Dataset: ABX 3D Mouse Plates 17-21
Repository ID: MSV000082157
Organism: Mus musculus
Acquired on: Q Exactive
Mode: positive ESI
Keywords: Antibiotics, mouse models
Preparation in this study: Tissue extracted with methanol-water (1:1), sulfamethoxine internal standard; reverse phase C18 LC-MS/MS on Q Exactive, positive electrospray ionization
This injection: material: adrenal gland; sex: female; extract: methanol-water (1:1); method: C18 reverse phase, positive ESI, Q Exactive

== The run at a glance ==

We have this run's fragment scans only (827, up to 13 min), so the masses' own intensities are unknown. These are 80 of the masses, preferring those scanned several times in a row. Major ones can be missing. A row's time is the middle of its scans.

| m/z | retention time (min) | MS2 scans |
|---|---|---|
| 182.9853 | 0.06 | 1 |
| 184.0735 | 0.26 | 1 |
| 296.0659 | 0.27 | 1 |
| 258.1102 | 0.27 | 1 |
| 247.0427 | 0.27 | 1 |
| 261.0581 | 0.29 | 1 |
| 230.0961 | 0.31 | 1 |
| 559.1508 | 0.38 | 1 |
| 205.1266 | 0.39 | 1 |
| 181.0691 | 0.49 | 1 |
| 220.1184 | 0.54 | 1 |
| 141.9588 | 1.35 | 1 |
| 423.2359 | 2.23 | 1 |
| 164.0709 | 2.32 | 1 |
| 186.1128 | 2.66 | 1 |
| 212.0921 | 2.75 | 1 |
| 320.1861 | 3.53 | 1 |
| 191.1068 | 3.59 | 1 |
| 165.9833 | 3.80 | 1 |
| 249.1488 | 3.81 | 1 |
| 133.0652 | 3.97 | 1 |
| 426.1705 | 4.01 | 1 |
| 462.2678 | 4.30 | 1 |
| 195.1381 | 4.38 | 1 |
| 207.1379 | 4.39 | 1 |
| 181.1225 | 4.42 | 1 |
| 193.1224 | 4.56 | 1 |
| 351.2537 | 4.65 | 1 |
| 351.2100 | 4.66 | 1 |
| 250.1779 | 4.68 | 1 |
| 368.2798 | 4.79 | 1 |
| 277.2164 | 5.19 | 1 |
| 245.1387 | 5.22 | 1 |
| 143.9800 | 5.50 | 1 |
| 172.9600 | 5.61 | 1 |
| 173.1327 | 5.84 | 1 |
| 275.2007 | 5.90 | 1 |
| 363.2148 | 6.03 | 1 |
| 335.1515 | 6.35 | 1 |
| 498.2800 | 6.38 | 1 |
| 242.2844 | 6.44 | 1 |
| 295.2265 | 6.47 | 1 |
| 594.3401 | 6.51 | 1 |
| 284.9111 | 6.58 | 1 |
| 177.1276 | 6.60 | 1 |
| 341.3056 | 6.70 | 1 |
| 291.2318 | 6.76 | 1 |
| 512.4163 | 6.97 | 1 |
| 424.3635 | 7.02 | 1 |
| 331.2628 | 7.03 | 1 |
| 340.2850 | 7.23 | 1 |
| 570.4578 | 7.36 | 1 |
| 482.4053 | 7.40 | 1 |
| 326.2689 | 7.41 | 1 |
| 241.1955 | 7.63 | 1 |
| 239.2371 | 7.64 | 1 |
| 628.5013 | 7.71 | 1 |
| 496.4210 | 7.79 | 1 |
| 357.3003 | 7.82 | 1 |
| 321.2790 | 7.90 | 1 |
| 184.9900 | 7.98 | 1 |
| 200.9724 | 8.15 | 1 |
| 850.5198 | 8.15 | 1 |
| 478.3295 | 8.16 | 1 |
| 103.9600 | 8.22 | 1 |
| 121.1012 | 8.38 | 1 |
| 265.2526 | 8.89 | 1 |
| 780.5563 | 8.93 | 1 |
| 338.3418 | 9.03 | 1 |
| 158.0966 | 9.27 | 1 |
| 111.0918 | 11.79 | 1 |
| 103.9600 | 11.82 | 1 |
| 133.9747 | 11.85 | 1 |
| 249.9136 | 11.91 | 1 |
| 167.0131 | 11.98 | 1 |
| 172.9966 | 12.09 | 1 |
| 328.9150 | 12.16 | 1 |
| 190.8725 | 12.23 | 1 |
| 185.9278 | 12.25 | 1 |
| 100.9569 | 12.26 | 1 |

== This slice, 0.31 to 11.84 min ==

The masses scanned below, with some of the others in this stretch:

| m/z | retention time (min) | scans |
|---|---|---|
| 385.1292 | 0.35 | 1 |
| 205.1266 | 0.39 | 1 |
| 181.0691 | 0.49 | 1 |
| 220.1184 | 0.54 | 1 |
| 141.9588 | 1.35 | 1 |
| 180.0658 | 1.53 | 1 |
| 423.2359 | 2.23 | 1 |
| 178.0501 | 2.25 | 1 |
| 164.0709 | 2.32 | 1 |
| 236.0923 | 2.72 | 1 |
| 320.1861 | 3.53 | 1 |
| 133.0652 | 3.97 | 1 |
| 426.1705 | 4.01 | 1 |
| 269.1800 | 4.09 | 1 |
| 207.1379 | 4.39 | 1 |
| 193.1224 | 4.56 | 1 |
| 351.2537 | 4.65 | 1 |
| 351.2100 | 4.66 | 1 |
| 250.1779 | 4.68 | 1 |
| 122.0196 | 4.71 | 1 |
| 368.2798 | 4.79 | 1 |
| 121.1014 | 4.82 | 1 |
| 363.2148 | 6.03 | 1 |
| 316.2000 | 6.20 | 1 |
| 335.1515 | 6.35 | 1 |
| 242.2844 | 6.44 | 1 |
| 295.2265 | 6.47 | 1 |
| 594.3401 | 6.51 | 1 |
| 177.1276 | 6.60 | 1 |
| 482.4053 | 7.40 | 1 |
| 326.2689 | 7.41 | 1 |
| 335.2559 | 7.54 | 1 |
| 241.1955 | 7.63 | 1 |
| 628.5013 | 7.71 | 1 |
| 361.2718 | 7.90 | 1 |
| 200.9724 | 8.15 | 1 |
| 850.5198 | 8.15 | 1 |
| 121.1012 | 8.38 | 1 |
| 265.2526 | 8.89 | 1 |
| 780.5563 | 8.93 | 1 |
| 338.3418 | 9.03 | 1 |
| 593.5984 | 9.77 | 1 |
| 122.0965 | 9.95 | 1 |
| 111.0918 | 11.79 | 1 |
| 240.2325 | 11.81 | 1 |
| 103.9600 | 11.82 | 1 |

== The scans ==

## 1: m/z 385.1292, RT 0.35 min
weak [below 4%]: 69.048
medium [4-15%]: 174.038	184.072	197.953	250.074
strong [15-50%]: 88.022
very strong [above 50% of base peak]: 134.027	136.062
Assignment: [M+H]+ of C14H20N6O5S: S-adenosylhomocysteine, Nc1ncnc2c1ncn2C1OC(CSCCC(N)C(=O)O)C(O)C1O. Estimated probability 0.91. Likely class: 5'-deoxyribonucleosides.
Assigned peaks: 88.022 = C3H6NS+ | 134.027 = C4H8NO2S+ | 136.062 = C5H6N5+ protonated adenine | 184.072 = C7H10N3O3+ | 250.074 = C9H16NO5S+
Structure candidates for C14H20N6O5S [M+H]+, most likely first: 0.91 S-adenosylhomocysteine, Nc1ncnc2c1ncn2C1OC(CSCCC(N)C(=O)O)C(O)C1O | 0.09 none of these

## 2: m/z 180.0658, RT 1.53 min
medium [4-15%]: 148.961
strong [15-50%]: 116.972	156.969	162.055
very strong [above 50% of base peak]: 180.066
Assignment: Ion C9H10NO3+, likely [M+H]+ of C9H9NO3; structure open. Estimated probability 0.90.
Assigned peaks: 162.055 = C9H8NO2+ (H2O lost) | 180.066 = C9H10NO3+ (precursor)
Structure candidates for C9H9NO3 [M+H]+, most likely first: 0.07 6-methyl-2H-pyrano[3,2-b]pyridine-2,4-diol, Cc1ccc2c(n1)C(O)=CC(O)O2 | 0.04 O=C(O)c1cc2c(nc1O)CCC2 | 0.89 none of these

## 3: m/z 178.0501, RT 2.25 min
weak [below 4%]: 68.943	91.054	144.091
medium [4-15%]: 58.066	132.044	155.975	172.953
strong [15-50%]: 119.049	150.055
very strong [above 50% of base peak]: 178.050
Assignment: Ion formula C9H8NO3+; adduct and structure open. Estimated probability 0.97.
Assigned peaks: 91.054 = C7H7+ (C2HNO3 lost) | 119.049 = C8H7O+ (CHNO2 lost) | 132.044 = C8H6NO+ (CH2O2 lost) | 150.055 = C8H8NO2+ (CO lost) | 178.050 = C9H8NO3+ (precursor)

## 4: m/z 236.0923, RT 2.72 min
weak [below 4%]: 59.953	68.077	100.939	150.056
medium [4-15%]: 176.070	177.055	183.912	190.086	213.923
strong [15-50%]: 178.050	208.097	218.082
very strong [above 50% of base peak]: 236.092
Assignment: Formula only (level 4): C12H13NO4, [M+H]+.
Assigned peaks: 150.056 = C8H8NO2+ (C4H6O2 lost) | 176.070 = C10H10NO2+ (C2H4O2 lost) | 177.055 = C10H9O3+ (C2H5NO lost) | 178.050 = C9H8NO3+ (C3H6O lost) | 190.086 = C11H12NO2+ (CH2O2 lost) | 208.097 = C11H14NO3+ (CO lost) | 218.082 = C12H12NO3+ (H2O lost) | 236.092 = C12H14NO4+ (precursor)

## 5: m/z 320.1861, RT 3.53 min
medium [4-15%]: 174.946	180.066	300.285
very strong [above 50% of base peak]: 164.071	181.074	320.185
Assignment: Ion C18H26NO4+, likely [M+H]+ of C18H25NO4; structure open. Estimated probability 0.77.
Assigned peaks: 164.071 = C9H10NO2+ | 180.066 = C9H10NO3+ | 181.074 = C9H11NO3+• | 320.185 = C18H26NO4+ (precursor)

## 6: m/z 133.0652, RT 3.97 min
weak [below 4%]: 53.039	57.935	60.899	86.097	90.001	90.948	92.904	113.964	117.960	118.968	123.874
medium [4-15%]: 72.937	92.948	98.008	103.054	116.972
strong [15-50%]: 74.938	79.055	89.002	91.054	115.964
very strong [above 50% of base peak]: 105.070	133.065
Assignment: Ion formula C9H9O+; adduct and structure open. Estimated probability 1.00.
Assigned peaks: 79.055 = C6H7+ (C3H2O lost) | 91.054 = C7H7+ (C2H2O lost) | 103.054 = C8H7+ (CH2O lost) | 105.070 = C8H9+ (CO lost) | 133.065 = C9H9O+ (precursor)

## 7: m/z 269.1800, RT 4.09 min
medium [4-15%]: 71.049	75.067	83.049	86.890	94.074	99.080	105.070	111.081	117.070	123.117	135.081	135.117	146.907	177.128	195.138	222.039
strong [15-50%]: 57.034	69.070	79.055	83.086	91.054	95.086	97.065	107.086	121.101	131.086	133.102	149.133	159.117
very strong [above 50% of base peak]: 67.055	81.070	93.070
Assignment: Small ions: 149.133 C11H17+, 135.117 C10H15+, 133.102 C10H13+, 123.117 C9H15+, 107.086 C8H11+, 105.070 C8H9+, 93.070 C7H9+, 91.054 C7H7+, 83.086 C6H11+, 81.070 C6H9+, 79.055 C6H7+, 69.070 C5H9+, 67.055 C5H7+, 57.034 C3H5O+. Often a marker: 91.054 (benzyl or tropylium); isomers are possible.

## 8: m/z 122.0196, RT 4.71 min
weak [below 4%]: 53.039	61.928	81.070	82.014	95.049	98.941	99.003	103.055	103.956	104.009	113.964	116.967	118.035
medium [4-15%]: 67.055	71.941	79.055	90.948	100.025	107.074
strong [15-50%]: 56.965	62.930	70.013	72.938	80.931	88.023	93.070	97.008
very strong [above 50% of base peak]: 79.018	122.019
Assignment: Not annotated.

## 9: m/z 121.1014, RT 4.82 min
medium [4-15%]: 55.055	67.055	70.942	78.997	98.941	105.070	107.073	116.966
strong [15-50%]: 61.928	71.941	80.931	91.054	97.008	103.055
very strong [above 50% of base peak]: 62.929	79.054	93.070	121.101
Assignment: Ion formula C9H13+; adduct and structure open.

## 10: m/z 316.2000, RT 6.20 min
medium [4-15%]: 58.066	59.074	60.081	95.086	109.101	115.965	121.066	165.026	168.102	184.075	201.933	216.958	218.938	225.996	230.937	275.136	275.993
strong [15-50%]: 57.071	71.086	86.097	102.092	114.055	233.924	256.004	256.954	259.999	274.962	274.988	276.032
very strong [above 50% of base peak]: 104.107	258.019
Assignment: Small ions: 114.055 C5H8NO2+, 109.101 C8H13+, 104.107 C5H14NO+, 102.092 C5H12NO+, 95.086 C7H11+, 86.097 C5H12N+, 60.081 C3H10N+. Often a marker: 104.107 (choline); isomers are possible.

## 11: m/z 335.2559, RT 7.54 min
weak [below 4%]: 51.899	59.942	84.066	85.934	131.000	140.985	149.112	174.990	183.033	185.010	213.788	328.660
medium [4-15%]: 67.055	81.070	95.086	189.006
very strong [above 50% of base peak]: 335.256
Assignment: Ion formula C19H36NaO3+; adduct and structure open. This ion alone may not settle the call. Estimated probability 0.93.
Assigned peaks: 67.055 = C5H7+ | 81.070 = C6H9+ | 95.086 = C7H11+ | 335.256 = C19H36NaO3+ (precursor)

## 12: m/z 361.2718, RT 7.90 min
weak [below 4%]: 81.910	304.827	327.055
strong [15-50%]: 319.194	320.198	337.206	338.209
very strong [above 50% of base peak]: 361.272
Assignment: Tentative composition C21H38NaO3+. This ion alone may not settle the call. Some main peaks are unassigned, so the spectrum may be mixed.

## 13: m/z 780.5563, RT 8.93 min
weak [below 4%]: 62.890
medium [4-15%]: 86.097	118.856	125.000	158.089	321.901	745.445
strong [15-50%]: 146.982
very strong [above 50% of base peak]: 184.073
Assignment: Ion C44H79NO8P+, likely [M+H]+ of C44H78NO8P; structure open. Estimated probability 0.97. Likely class: Glycerophospholipids.
Assigned peaks: 86.097 = C5H12N+ | 125.000 = C2H6O4P+ | 184.073 = C5H15NO4P+

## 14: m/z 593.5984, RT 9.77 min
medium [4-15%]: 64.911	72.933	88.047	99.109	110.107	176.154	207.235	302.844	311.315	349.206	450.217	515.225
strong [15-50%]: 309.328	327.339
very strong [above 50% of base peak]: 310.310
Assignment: Tentative composition C38H77N2O2+. This spectrum alone may not be enough to confirm it. Estimated probability 0.75.
Assigned peaks: 310.310 = C20H40NO+
Structure candidates for C38H76N2O2 [M+H]+, most likely first: 0.47 CCCCCCCCCCCCCCCCCC(=O)NCCNC(=O)CCCCCCCCCCCCCCCCC | 0.53 none of these

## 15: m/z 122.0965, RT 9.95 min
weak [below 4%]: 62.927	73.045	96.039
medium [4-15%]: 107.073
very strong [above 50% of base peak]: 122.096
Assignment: Ion C8H12N+, likely [M+H]+ of C8H11N; structure open. Estimated probability 0.98.
Assigned peaks: 107.073 = C7H9N+• | 122.096 = C8H12N+ (precursor)

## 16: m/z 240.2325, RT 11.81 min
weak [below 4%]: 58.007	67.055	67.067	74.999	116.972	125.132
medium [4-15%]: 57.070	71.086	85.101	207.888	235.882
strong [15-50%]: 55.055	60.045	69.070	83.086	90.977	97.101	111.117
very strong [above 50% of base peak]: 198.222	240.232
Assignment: Ion formula C15H30NO+; adduct and structure open. Estimated probability 1.00.
Assigned peaks: 55.055 = C4H7+ | 57.070 = C4H9+ | 60.045 = C2H6NO+ | 67.055 = C5H7+ | 69.070 = C5H9+ | 71.086 = C5H11+ | 83.086 = C6H11+ | 85.101 = C6H13+ | 97.101 = C7H13+ | 111.117 = C8H15+ | 125.132 = C9H17+ | 198.222 = C13H28N+ (C2H2O lost) | 240.232 = C15H30NO+ (precursor)

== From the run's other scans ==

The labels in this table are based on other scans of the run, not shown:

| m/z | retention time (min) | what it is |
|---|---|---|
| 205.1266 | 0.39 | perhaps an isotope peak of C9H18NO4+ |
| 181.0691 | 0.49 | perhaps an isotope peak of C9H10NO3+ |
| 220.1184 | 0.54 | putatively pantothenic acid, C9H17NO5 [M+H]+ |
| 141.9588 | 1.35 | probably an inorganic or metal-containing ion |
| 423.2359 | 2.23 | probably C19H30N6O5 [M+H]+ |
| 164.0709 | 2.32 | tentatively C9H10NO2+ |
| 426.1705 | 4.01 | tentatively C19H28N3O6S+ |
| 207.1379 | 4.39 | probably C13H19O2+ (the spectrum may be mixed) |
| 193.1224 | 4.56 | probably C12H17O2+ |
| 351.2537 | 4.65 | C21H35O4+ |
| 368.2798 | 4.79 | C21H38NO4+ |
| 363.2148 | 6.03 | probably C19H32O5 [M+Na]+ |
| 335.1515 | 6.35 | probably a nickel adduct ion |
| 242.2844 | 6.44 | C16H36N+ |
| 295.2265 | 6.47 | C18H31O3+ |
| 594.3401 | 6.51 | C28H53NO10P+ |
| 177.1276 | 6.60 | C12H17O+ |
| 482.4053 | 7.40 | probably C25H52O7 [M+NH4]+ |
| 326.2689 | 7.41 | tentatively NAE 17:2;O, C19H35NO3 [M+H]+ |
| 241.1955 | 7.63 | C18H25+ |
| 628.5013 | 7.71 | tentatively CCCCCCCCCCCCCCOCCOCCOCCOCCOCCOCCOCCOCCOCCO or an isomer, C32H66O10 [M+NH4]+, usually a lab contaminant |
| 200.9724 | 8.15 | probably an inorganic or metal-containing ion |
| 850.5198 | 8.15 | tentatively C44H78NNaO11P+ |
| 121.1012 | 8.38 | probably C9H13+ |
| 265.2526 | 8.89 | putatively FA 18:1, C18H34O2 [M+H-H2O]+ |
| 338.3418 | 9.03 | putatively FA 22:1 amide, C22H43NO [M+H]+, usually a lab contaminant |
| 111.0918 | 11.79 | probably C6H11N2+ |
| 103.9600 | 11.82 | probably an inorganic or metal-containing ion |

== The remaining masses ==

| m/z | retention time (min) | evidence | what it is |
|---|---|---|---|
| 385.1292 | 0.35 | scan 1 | S-adenosylhomocysteine, C14H20N6O5S [M+H]+ |
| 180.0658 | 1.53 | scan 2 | probably C9H9NO3 [M+H]+ |
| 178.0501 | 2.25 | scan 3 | C9H8NO3+ |
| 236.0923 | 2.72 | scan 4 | probably C12H13NO4 [M+H]+ |
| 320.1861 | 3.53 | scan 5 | probably C18H25NO4 [M+H]+ |
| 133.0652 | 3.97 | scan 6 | C9H9O+ |
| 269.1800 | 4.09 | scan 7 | no label |
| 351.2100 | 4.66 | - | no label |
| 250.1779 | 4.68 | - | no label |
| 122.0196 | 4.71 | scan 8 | no label |
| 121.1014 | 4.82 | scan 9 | probably C9H13+ |
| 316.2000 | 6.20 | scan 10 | no label |
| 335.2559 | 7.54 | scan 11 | probably C19H36NaO3+ |
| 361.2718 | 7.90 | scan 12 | tentatively C21H38NaO3+ (the spectrum may be mixed) |
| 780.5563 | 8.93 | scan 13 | probably C44H78NO8P [M+H]+ |
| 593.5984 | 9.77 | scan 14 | tentatively C38H77N2O2+ |
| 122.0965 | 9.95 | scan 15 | probably C8H11N [M+H]+ |
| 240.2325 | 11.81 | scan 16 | C15H30NO+ |